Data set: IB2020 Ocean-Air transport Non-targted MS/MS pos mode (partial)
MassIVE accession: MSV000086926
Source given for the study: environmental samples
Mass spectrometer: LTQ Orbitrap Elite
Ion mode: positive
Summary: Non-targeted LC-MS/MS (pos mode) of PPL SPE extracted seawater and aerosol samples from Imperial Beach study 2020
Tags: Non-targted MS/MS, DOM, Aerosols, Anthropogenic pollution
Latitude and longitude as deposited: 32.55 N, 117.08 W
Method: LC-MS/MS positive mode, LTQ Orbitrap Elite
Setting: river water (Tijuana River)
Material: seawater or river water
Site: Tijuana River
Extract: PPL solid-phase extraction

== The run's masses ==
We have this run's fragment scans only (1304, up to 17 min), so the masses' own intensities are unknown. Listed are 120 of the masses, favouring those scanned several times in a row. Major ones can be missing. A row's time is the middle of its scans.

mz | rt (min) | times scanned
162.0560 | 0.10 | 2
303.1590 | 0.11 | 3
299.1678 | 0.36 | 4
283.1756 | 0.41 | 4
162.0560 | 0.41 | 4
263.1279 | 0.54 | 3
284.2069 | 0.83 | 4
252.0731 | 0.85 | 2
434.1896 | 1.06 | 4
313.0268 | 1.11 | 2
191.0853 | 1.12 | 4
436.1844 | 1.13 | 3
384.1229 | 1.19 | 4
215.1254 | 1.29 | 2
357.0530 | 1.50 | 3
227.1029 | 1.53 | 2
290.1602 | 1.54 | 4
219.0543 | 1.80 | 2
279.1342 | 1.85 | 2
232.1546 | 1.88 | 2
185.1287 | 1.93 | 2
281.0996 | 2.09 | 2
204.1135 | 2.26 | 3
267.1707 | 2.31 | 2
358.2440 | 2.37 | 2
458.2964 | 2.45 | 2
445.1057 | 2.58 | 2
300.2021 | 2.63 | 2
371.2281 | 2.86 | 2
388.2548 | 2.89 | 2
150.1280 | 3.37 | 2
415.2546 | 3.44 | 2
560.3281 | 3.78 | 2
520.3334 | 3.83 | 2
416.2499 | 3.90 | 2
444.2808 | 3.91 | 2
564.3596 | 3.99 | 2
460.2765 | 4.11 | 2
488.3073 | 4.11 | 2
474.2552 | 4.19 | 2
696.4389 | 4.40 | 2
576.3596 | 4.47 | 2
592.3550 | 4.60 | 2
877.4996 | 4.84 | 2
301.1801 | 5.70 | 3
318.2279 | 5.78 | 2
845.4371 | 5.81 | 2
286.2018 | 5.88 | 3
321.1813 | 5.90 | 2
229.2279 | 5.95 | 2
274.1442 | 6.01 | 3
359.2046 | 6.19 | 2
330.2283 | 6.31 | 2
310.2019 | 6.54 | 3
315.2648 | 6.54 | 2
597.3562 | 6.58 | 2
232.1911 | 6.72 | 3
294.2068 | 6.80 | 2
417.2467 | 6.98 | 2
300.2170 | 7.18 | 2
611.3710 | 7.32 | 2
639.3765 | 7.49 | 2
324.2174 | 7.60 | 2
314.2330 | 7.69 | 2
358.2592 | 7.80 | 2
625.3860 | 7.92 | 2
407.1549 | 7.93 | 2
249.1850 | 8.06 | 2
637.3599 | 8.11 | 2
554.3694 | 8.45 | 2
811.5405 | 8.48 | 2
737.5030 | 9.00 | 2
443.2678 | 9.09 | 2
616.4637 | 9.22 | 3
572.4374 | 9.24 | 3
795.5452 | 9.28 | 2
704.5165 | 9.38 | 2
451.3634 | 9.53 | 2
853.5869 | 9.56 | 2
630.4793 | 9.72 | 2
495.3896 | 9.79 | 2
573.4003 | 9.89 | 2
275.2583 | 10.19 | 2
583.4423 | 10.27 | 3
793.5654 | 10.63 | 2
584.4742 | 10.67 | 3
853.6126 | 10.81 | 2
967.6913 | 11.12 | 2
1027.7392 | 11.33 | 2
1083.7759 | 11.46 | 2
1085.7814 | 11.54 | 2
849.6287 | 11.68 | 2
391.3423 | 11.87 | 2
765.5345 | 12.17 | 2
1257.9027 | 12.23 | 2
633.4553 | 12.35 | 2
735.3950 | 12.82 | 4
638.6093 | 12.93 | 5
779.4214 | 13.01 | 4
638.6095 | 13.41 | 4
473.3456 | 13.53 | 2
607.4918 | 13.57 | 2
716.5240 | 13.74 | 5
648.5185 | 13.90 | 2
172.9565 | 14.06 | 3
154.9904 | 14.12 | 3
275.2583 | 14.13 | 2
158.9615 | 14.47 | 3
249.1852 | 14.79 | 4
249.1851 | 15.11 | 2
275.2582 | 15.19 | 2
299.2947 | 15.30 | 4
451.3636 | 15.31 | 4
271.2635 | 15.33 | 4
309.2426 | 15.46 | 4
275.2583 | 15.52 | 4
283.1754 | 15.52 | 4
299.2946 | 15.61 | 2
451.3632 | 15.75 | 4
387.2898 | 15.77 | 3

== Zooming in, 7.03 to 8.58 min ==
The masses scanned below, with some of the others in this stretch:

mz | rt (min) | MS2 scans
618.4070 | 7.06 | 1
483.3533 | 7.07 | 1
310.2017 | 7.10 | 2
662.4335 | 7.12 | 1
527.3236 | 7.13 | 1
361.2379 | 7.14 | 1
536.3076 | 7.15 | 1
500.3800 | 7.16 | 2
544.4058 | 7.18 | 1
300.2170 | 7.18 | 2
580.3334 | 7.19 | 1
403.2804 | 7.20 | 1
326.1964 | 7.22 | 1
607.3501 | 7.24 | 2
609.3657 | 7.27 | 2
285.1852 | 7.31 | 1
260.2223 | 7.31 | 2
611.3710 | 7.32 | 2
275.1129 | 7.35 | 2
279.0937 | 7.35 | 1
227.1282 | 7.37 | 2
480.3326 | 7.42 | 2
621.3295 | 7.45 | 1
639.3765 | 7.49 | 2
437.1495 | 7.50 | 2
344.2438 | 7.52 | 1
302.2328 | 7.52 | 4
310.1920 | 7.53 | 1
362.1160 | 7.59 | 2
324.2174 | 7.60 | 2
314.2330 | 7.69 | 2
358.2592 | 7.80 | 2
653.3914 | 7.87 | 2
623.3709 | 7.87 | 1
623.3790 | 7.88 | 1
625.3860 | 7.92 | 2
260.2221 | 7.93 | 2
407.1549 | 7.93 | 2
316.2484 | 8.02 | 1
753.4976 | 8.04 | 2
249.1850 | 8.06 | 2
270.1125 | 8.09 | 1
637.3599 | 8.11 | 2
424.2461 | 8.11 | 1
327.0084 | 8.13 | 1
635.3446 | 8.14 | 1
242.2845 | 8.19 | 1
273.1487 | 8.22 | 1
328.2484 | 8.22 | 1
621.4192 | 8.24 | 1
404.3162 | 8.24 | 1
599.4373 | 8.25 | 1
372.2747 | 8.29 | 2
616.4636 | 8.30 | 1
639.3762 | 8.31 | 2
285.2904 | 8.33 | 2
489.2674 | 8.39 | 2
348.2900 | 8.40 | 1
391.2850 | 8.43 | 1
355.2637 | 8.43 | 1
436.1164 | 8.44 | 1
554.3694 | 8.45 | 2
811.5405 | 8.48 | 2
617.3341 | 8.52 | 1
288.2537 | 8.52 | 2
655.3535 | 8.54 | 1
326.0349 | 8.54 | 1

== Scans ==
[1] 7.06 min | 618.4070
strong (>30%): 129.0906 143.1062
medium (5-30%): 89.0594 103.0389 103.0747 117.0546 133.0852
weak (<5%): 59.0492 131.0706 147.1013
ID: Best ion formula, uncertain: C28H60NO13+. (p = 0.59).
Peak formulas, by exact mass:
- m/z 59.0492 C3H7O+
- m/z 89.0594 C4H9O2+
- m/z 103.0389 C4H7O3+
- m/z 103.0747 C5H11O2+
- m/z 117.0546 C5H9O3+
- m/z 129.0906 C7H13O2+
- m/z 131.0706 C6H11O3+
- m/z 133.0852 C6H13O3+
- m/z 143.1062 C8H15O2+
- m/z 147.1013 C7H15O3+

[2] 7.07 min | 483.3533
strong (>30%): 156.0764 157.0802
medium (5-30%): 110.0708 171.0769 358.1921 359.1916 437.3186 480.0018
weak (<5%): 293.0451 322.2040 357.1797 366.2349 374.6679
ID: Best ion formula, uncertain: C24H51O9+. A better scan would help confirm this.

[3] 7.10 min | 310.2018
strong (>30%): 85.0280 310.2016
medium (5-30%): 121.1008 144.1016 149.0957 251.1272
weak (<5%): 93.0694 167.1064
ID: [M+H]+ of CAR 10:3, C17H27NO4 (rule-based lipid annotation). Double-bond position and branching are not determined.
Peak formulas, by exact mass:
- m/z 85.0280 C4H5O2+
- m/z 93.0694 C7H9+
- m/z 121.1008 C9H13+
- m/z 144.1016 C7H14NO2+
- m/z 149.0957 C10H13O+
- m/z 167.1064 C10H15O2+
- m/z 251.1272 C14H19O4+
- m/z 310.2016 C17H28NO4+ precursor

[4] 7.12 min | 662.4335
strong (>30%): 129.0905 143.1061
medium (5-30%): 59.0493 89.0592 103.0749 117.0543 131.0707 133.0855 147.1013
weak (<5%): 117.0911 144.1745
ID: C30H64NO14+; most likely C30H60O14 as [M+NH4]+. No structure assigned. (p = 0.96).
Peak formulas, by exact mass:
- m/z 59.0493 C3H7O+
- m/z 89.0592 C4H9O2+
- m/z 103.0749 C5H11O2+
- m/z 117.0543 C5H9O3+
- m/z 117.0911 C6H13O2+
- m/z 129.0905 C7H13O2+
- m/z 131.0707 C6H11O3+
- m/z 133.0855 C6H13O3+
- m/z 143.1061 C8H15O2+
- m/z 147.1013 C7H15O3+
Possible structures for C30H60O14 [M+NH4]+ (probability):
- CCCCCC(=O)OCCOCCOCCOCCOCCOCCOCCOCCOCCOCCOCCOCCO 12%
- C=CCOCCOCCOCCOCCOCCOCCOCCOCCOCCOCCOCCOCCOCCOC 4%
- COCCOCCOCCOCCOCCOCCOCCOCCOCCOCCOCCOCCC(=O)OC(C)(C)C 4%
- something else 80%

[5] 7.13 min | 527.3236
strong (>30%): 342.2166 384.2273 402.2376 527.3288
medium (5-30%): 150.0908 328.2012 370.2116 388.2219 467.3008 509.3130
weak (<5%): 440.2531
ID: Losses from the precursor: C2H4O2 to 467.3008. Tentative formulas, best first: C29H43N4O5+, score 0.81. Assuming C29H43N4O5+: fragment formulas: 467.3008 C27H39N4O3+, 440.2531 C25H34N3O4+, 402.2376 C22H32N3O4+, 388.2219 C21H30N3O4+, 384.2273 C22H30N3O3+, 370.2116 C21H28N3O3+, 342.2166 C20H28N3O2+, 328.2012 C19H26N3O2+, 150.0908 C9H12NO+.

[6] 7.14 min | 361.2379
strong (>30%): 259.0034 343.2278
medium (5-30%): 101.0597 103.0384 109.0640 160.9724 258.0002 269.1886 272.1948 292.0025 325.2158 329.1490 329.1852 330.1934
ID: C22H33O4+; most likely C22H32O4 as [M+H]+. No structure assigned.

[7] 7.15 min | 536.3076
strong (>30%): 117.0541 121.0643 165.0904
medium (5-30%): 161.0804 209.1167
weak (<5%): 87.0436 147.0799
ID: Tentatively COC(=O)COCCOCCOCCOCCOCCOCCOCCOCCOc1ccccc1 (C25H42O11, [M+NH4]+). (p = 0.57). Likely class: Phenol ethers.
Peak formulas, by exact mass:
- m/z 87.0436 C4H7O2+
- m/z 117.0541 C5H9O3+
- m/z 121.0643 C8H9O+
- m/z 147.0799 C10H11O+
- m/z 161.0804 C7H13O4+
- m/z 165.0904 C10H13O2+
- m/z 209.1167 C12H17O3+
Possible structures for C25H42O11 [M+NH4]+ (probability):
- COC(=O)COCCOCCOCCOCCOCCOCCOCCOCCOc1ccccc1 57%
- O=C(O)CCOCCOCCOCCOCCOCCOCCOCCOCCOc1ccccc1 8%
- something else 35%

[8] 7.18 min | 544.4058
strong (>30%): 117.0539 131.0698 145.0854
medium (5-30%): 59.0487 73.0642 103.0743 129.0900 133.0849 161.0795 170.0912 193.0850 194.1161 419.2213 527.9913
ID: C26H58NO10+; most likely C26H54O10 as [M+NH4]+. No structure assigned. (p = 0.72).
Peak formulas, by exact mass:
- m/z 59.0487 C3H7O+
- m/z 73.0642 C4H9O+
- m/z 103.0743 C5H11O2+
- m/z 117.0539 C5H9O3+
- m/z 129.0900 C7H13O2+
- m/z 131.0698 C6H11O3+
- m/z 133.0849 C6H13O3+
- m/z 145.0854 C7H13O3+
- m/z 161.0795 C7H13O4+
- m/z 193.0850 C11H13O3+
- m/z 194.1161 C11H16NO2+

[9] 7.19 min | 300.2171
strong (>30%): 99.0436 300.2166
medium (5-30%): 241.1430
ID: Composition C16H30NO4+; not identified further. (p = 1.00).
Peak formulas, by exact mass:
- m/z 99.0436 C5H7O2+
- m/z 241.1430 C13H21O4+
- m/z 300.2166 C16H30NO4+ precursor
Possible structures for C16H30NO4 [M]+ (probability):
- [4-carboxy-3-[(E)-oct-2-enoyl]oxybutyl]-trimethylazanium, CCCCCC=CC(=O)OC(CC[N+](C)(C)C)CC(=O)O 24%
- something else 76%

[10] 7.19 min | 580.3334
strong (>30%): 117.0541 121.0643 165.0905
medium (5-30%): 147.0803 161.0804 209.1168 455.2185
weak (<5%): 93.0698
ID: Tentatively COC(=O)COCCOCCOCCOCCOCCOCCOCCOCCOCCOc1ccccc1 (C27H46O12, [M+NH4]+). (p = 0.57). Likely class: Phenol ethers.
Peak formulas, by exact mass:
- m/z 93.0698 C7H9+
- m/z 117.0541 C5H9O3+
- m/z 121.0643 C8H9O+
- m/z 147.0803 C10H11O+
- m/z 161.0804 C7H13O4+
- m/z 165.0905 C10H13O2+
- m/z 209.1168 C12H17O3+
Possible structures for C27H46O12 [M+NH4]+ (probability):
- COC(=O)COCCOCCOCCOCCOCCOCCOCCOCCOCCOc1ccccc1 57%
- O=C(O)CCOCCOCCOCCOCCOCCOCCOCCOCCOCCOc1ccccc1 6%
- something else 37%

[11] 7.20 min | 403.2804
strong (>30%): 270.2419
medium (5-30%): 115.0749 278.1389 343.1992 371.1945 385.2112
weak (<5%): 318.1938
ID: Best ion formula, uncertain: C20H39N2O6+. (p = 0.51).
Peak formulas, by exact mass:
- m/z 115.0749 C6H11O2+
- m/z 270.2419 C16H32NO2+
Possible structures for C20H38N2O6 [M+H]+ (probability):
- CCCCCCCCCCCC(=O)N(CCO)CCN(CC(=O)O)CC(=O)O 44%
- something else 56%

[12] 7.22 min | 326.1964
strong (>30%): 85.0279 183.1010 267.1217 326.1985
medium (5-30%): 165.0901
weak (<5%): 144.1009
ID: Lipid: CAR 10:3;O (C17H27NO5, [M+H]+). The places of the oxygens and of any double bond are not determined.
Peak formulas, by exact mass:
- m/z 85.0279 C4H5O2+
- m/z 144.1009 C7H14NO2+
- m/z 165.0901 C10H13O2+
- m/z 183.1010 C10H15O3+
- m/z 267.1217 C14H19O5+
- m/z 326.1985 C17H28NO5+ precursor

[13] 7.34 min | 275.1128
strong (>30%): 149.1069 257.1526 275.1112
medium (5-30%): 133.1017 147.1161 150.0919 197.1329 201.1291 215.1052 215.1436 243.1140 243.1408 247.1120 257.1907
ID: By mass alone: 149.1069 C9H13N2+.

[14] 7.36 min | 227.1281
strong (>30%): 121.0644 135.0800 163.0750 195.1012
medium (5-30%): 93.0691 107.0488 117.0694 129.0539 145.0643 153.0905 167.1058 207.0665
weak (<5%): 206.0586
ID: Composition C12H19O4+; not identified further. (p = 1.00).
Peak formulas, by exact mass:
- m/z 93.0691 C7H9+
- m/z 107.0488 C7H7O+
- m/z 117.0694 C9H9+
- m/z 121.0644 C8H9O+
- m/z 129.0539 C6H9O3+
- m/z 135.0800 C9H11O+
- m/z 145.0643 C10H9O+
- m/z 153.0905 C9H13O2+
- m/z 163.0750 C10H11O2+
- m/z 167.1058 C10H15O2+
- m/z 195.1012 C11H15O3+

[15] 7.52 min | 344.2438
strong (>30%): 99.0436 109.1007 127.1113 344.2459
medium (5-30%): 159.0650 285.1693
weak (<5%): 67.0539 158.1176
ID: Losses from the precursor: C3H9N to 285.1693. Tentative formulas, best first: C18H34NO5+, score 0.89. Top candidate: [M+H]+ of C18H33NO5. Assuming C18H34NO5+: peaks explained: 285.1693 C15H25O5+, 159.0650 C7H11O4+, 158.1176 C8H16NO2+, 127.1113 C8H15O+, 109.1007 C8H13+, 99.0436 C5H7O2+, 67.0539 C5H7+.

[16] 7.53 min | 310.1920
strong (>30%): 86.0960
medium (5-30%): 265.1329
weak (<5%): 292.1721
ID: C19H23N3O, seen as [M+H]+; assigned to Benzydamine, CN(C)CCCOc1nn(Cc2ccccc2)c2ccccc12. (p = 0.94).
Peak formulas, by exact mass:
- m/z 86.0960 C5H12N+
- m/z 265.1329 C17H17N2O+
Possible structures for C19H23N3O [M+H]+ (probability):
- Benzydamine, CN(C)CCCOc1nn(Cc2ccccc2)c2ccccc12 94%
- something else 6%

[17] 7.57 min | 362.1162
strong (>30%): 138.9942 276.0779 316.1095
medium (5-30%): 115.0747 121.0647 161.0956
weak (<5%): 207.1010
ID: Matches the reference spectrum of bezafibrate. Formula C19H20ClNO4, ion [M+H]+, structure CC(C)(Oc1ccc(CCNC(=O)c2ccc(Cl)cc2)cc1)C(=O)O. Stereochemistry is not determined.
Peak formulas, by exact mass:
- m/z 121.0647 C8H9O+
- m/z 138.9942 C7H4ClO+
- m/z 161.0956 C11H13O+
- m/z 207.1010 C12H15O3+
- m/z 276.0779 C15H15ClNO2+
- m/z 316.1095 C18H19ClNO2+

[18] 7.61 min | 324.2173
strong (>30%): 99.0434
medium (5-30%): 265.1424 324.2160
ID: Composition C18H30NO4+; not identified further. (p = 1.00).
Peak formulas, by exact mass:
- m/z 99.0434 C5H7O2+
- m/z 265.1424 C15H21O4+
- m/z 324.2160 C18H30NO4+ precursor

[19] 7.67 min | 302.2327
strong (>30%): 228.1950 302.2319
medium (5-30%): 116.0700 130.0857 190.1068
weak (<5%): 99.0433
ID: Composition C16H32NO4+; not identified further. (p = 1.00).
Peak formulas, by exact mass:
- m/z 99.0433 C5H7O2+
- m/z 116.0700 C5H10NO2+
- m/z 130.0857 C6H12NO2+
- m/z 190.1068 C8H16NO4+
- m/z 228.1950 C13H26NO2+
- m/z 302.2319 C16H32NO4+ precursor

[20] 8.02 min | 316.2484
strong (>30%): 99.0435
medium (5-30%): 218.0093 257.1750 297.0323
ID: Composition C17H34NO4+; not identified further. A better scan would help confirm this. (p = 0.98).
Peak formulas, by exact mass:
- m/z 99.0435 C5H7O2+

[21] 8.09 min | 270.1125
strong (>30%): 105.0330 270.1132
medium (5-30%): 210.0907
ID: C16H16NO3+; most likely C16H15NO3 as [M+H]+. No structure assigned. (p = 0.95).
Peak formulas, by exact mass:
- m/z 105.0330 C7H5O+
- m/z 210.0907 C14H12NO+
- m/z 270.1132 C16H16NO3+ precursor

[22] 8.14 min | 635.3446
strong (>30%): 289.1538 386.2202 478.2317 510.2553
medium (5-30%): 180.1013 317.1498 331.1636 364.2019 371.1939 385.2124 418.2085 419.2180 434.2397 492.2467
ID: C35H47N4O7+; most likely C35H46N4O7 as [M+H]+. No structure assigned. A better scan would help confirm this. (p = 0.90).
Peak formulas, by exact mass:
- m/z 180.1013 C10H14NO2+
- m/z 289.1538 C16H21N2O3+
- m/z 331.1636 C18H23N2O4+
- m/z 364.2019 C24H28O3+•
- m/z 371.1939 C21H27N2O4+
- m/z 385.2124 C25H27N3O+•
- m/z 386.2202 C25H28N3O+
- m/z 418.2085 C22H30N2O6+•
- m/z 419.2180 C25H29N3O3+•
- m/z 434.2397 C23H34N2O6+•
- m/z 478.2317 C27H32N3O5+
- m/z 492.2467 C28H34N3O5+

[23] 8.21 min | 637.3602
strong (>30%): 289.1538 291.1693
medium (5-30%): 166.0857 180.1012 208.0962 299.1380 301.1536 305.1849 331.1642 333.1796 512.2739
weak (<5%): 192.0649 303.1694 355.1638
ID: C35H49N4O7+; most likely C35H48N4O7 as [M+H]+. No structure assigned. (p = 0.91).
Peak formulas, by exact mass:
- m/z 166.0857 C9H12NO2+
- m/z 180.1012 C10H14NO2+
- m/z 192.0649 C10H10NO3+
- m/z 208.0962 C11H14NO3+
- m/z 289.1538 C16H21N2O3+
- m/z 291.1693 C16H23N2O3+
- m/z 299.1380 C17H19N2O3+
- m/z 301.1536 C17H21N2O3+
- m/z 303.1694 C17H23N2O3+
- m/z 305.1849 C17H25N2O3+
- m/z 331.1642 C18H23N2O4+
- m/z 333.1796 C18H25N2O4+
- m/z 355.1638 C20H23N2O4+
- m/z 512.2739 C28H38N3O6+

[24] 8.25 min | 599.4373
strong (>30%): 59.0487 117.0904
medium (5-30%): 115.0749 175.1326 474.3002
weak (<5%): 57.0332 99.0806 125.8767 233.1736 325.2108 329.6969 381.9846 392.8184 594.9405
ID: Tentatively PPG (10), CC(O)COC(C)COC(C)COC(C)COC(C)COC(C)COC(C)COC(C)COC(C)COC(C)CO (C30H62O11, [M+H]+). (p = 0.70).
Peak formulas, by exact mass:
- m/z 57.0332 C3H5O+
- m/z 59.0487 C3H7O+
- m/z 99.0806 C6H11O+
- m/z 115.0749 C6H11O2+
- m/z 117.0904 C6H13O2+
- m/z 175.1326 C9H19O3+
- m/z 233.1736 C12H25O4+
Possible structures for C30H62O11 [M+H]+ (probability):
- PPG (10), CC(O)COC(C)COC(C)COC(C)COC(C)COC(C)COC(C)COC(C)COC(C)COC(C)CO 70%
- CC(O)COC(C)COC(C)COC(C)COC(C)COCC(C)OCC(C)OCC(C)OCC(C)OCC(C)O 5%
- something else 25%

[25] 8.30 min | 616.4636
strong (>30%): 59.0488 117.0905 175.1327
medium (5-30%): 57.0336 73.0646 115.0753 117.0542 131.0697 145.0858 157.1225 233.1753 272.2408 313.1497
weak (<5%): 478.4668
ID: Appears at about the same time as scan 24, and the two masses fit one molecule, C30H62O11, as [M+H]+ there and [M+NH4]+ here. Likely PPG (10), CC(O)COC(C)COC(C)COC(C)COC(C)COC(C)COC(C)COC(C)COC(C)COC(C)CO (C30H62O11, [M+NH4]+). (p = 0.77).
Peak formulas, by exact mass:
- m/z 57.0336 C3H5O+
- m/z 59.0488 C3H7O+
- m/z 73.0646 C4H9O+
- m/z 115.0753 C6H11O2+
- m/z 117.0542 C5H9O3+
- m/z 117.0905 C6H13O2+
- m/z 131.0697 C6H11O3+
- m/z 145.0858 C7H13O3+
- m/z 157.1225 C9H17O2+
- m/z 175.1327 C9H19O3+
Possible structures for C30H62O11 [M+NH4]+ (probability):
- PPG (10), CC(O)COC(C)COC(C)COC(C)COC(C)COC(C)COC(C)COC(C)COC(C)COC(C)CO 77%
- CC(O)COC(C)COC(C)COC(C)COC(C)COCC(C)OCC(C)OCC(C)OCC(C)OCC(C)O 6%
- something else 17%

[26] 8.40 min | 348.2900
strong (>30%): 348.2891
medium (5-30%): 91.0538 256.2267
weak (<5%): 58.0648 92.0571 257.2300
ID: C22H38NO2+; most likely C22H38NO2 as [M]+. No structure assigned. (p = 0.97).
Peak formulas, by exact mass:
- m/z 58.0648 C3H8N+
- m/z 91.0538 C7H7+
- m/z 256.2267 C15H30NO2+
- m/z 348.2891 C22H38NO2+ precursor
Possible structures for C22H38NO2 [M]+ (probability):
- C[N+](C)(CCCCCCCCCCCCC(=O)O)Cc1ccccc1 (in silico) 16%
- Benzyl-(1-methoxycarbonyl-undecyl)-dimethyl-ammonium, CCCCCCCCCCC(C(=O)OC)[N+](C)(C)Cc1ccccc1 7%
- something else 77%

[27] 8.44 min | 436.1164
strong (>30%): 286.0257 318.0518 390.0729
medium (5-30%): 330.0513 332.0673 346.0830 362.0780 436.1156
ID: C21H23ClNO7+; most likely C21H22ClNO7 as [M+H]+. No structure assigned. (p = 0.98). Likely class: Benzene and substituted derivatives.
Peak formulas, by exact mass:
- m/z 286.0257 C15H9ClNO3+
- m/z 318.0518 C16H13ClNO4+
- m/z 330.0513 C17H13ClNO4+
- m/z 332.0673 C17H15ClNO4+
- m/z 346.0830 C18H17ClNO4+
- m/z 362.0780 C18H17ClNO5+
- m/z 390.0729 C19H17ClNO6+
- m/z 436.1156 C21H23ClNO7+ precursor
Possible structures for C21H22ClNO7 [M+H]+ (probability):
- CCOC(=O)c1c(COCC(=O)OC)nc(C)c(C(=O)OC)c1-c1ccccc1Cl (in silico) 19%
- CCOC(=O)c1c(C)nc(COCC(=O)O)c(C(=O)OCC)c1-c1ccccc1Cl (in silico) 3%
- something else 78%

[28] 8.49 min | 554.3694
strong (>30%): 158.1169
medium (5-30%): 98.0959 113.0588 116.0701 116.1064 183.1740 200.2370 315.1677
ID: C30H52NO8+; most likely C30H51NO8 as [M+H]+. No structure assigned. (p = 0.96).
Peak formulas, by exact mass:
- m/z 98.0959 C6H12N+
- m/z 113.0588 C6H9O2+
- m/z 116.0701 C5H10NO2+
- m/z 116.1064 C6H14NO+
- m/z 158.1169 C8H16NO2+
- m/z 183.1740 C12H23O+
- m/z 200.2370 C13H30N+
Possible structures for C30H51NO8 [M+H]+ (probability):
- CCC1OC(=O)CC(O)C(C)C(OC2OC(C)CC(N(C)C)C2O)C(C)CC(C)C(=O)C=CC2(C)OC2C1C 21%
- Izenamicin B2, CCC1OC(=O)CC(O)C(C)C(OC2OC(C)CC(N(C)C)C2O)C(C)CC(C)C(=O)C=CC(C)=CC1CO 18%
- CCC1OC(=O)C(C)=CC(C)C(OC2OC(C)CC(N(C)C)C2O)C(C)(OC)CC(C)C(=O)C(C)=CC1(C)O 12%
- CCC1OC(=O)C(C)C(O)C(C)C(OC2OC(C)CC(N(C)C)C2O)C(C)(OC)CC(C)=C2OC1(C)C=C2C 9%
- something else 40%

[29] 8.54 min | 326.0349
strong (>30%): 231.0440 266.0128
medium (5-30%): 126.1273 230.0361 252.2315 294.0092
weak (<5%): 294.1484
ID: C15H14Cl2NO3+; most likely C15H13Cl2NO3 as [M+H]+. No structure assigned. (p = 0.97). Likely class: Benzene and substituted derivatives.
Peak formulas, by exact mass:
- m/z 230.0361 C13H9ClNO+
- m/z 231.0440 C13H10ClNO+•
- m/z 266.0128 C13H10Cl2NO+
Possible structures for C15H13Cl2NO3 [M+H]+ (probability):
- COC(=O)Cc1ccccc1Nc1c(Cl)cc(O)cc1Cl (in silico) 8%
- methyl 2-[2-(2,6-dichloroanilino)-5-hydroxyphenyl]acetate, COC(=O)Cc1cc(O)ccc1Nc1c(Cl)cccc1Cl (in silico) 4%
- COC(=O)Cc1ccccc1Nc1c(Cl)ccc(O)c1Cl (in silico) 4%
- something else 84%

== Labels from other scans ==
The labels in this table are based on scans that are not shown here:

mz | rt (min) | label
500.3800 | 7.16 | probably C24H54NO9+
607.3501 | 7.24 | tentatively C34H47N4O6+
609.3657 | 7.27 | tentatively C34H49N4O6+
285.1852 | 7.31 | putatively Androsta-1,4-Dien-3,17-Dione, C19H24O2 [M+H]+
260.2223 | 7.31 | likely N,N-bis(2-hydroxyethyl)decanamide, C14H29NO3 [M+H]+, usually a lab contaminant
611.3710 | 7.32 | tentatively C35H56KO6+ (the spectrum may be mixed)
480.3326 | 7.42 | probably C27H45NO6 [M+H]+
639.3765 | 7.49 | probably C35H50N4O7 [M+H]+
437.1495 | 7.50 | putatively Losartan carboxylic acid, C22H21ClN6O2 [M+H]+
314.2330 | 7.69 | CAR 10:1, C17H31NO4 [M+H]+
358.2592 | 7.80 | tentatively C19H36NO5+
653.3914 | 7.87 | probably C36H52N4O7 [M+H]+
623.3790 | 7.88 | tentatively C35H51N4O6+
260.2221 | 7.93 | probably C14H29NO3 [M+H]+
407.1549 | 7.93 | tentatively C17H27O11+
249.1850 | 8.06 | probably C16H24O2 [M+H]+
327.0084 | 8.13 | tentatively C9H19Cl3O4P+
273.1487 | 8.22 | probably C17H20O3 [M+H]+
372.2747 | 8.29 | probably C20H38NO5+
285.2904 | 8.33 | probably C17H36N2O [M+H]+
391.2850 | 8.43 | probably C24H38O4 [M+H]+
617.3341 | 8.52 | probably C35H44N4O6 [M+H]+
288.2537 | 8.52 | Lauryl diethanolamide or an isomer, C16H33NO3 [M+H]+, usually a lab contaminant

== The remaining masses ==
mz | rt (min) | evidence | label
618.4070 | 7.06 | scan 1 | tentatively C28H60NO13+, in a PEG-type series, so probably a contaminant
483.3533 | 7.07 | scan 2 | tentatively C24H51O9+
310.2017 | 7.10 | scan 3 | CAR 10:3, C17H27NO4 [M+H]+
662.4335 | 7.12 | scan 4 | probably C30H60O14 [M+NH4]+, in a PEG-type series, so probably a contaminant
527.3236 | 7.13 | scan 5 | unknown
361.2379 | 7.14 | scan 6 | probably C22H32O4 [M+H]+
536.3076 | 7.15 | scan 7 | tentatively COC(=O)COCCOCCOCCOCCOCCOCCOCCOCCOc1ccccc1, C25H42O11 [M+NH4]+, usually a lab contaminant
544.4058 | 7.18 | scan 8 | probably C26H54O10 [M+NH4]+
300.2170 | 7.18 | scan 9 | C16H30NO4+
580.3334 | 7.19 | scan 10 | tentatively COC(=O)COCCOCCOCCOCCOCCOCCOCCOCCOCCOc1ccccc1, C27H46O12 [M+NH4]+, usually a lab contaminant
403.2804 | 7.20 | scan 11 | tentatively C20H39N2O6+
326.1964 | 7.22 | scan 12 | CAR 10:3;O, C17H27NO5 [M+H]+
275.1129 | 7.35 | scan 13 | unknown
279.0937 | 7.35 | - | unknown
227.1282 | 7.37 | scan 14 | C12H19O4+
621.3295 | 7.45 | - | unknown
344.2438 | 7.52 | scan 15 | unknown
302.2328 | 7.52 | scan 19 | C16H32NO4+
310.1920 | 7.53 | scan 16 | Benzydamine, C19H23N3O [M+H]+
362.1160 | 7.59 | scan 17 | putatively bezafibrate, C19H20ClNO4 [M+H]+
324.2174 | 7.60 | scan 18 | C18H30NO4+
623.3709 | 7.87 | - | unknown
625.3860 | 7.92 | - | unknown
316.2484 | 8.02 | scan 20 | probably C17H34NO4+
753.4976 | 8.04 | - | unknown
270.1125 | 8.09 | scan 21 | probably C16H15NO3 [M+H]+
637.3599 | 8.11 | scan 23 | probably C35H48N4O7 [M+H]+
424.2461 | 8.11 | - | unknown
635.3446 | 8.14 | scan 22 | probably C35H46N4O7 [M+H]+
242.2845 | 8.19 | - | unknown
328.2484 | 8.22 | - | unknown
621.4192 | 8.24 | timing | probably [M+Na]+ of the molecule that gives 616.4636 (likely PPG (10)), usually a lab contaminant
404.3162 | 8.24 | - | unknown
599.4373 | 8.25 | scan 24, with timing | probably [M+H]+ of the molecule that gives 616.4636 (likely PPG (10)), usually a lab contaminant
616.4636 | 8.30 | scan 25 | likely PPG (10), C30H62O11 [M+NH4]+, usually a lab contaminant
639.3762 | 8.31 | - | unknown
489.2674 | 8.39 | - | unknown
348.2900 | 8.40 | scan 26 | probably C22H38NO2 [M]+
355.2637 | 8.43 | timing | probably [M+H-2H2O]+ of the molecule that gives 391.2850 (C24H38O4)
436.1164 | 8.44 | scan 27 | probably C21H22ClNO7 [M+H]+
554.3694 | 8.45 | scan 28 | probably C30H51NO8 [M+H]+
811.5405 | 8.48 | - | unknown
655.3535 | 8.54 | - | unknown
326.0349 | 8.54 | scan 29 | probably C15H13Cl2NO3 [M+H]+

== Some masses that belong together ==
- At 8.30 min, 3 masses probably come from one molecule, likely PPG (10) (C30H62O11), usually a lab contaminant: 616.4636 [M+NH4]+, 599.4373 [M+H]+ and 621.4192 [M+Na]+.
- At 8.43 min, 2 masses probably come from one molecule, C24H38O4: 391.2850 [M+H]+ and 355.2637 [M+H-2H2O]+.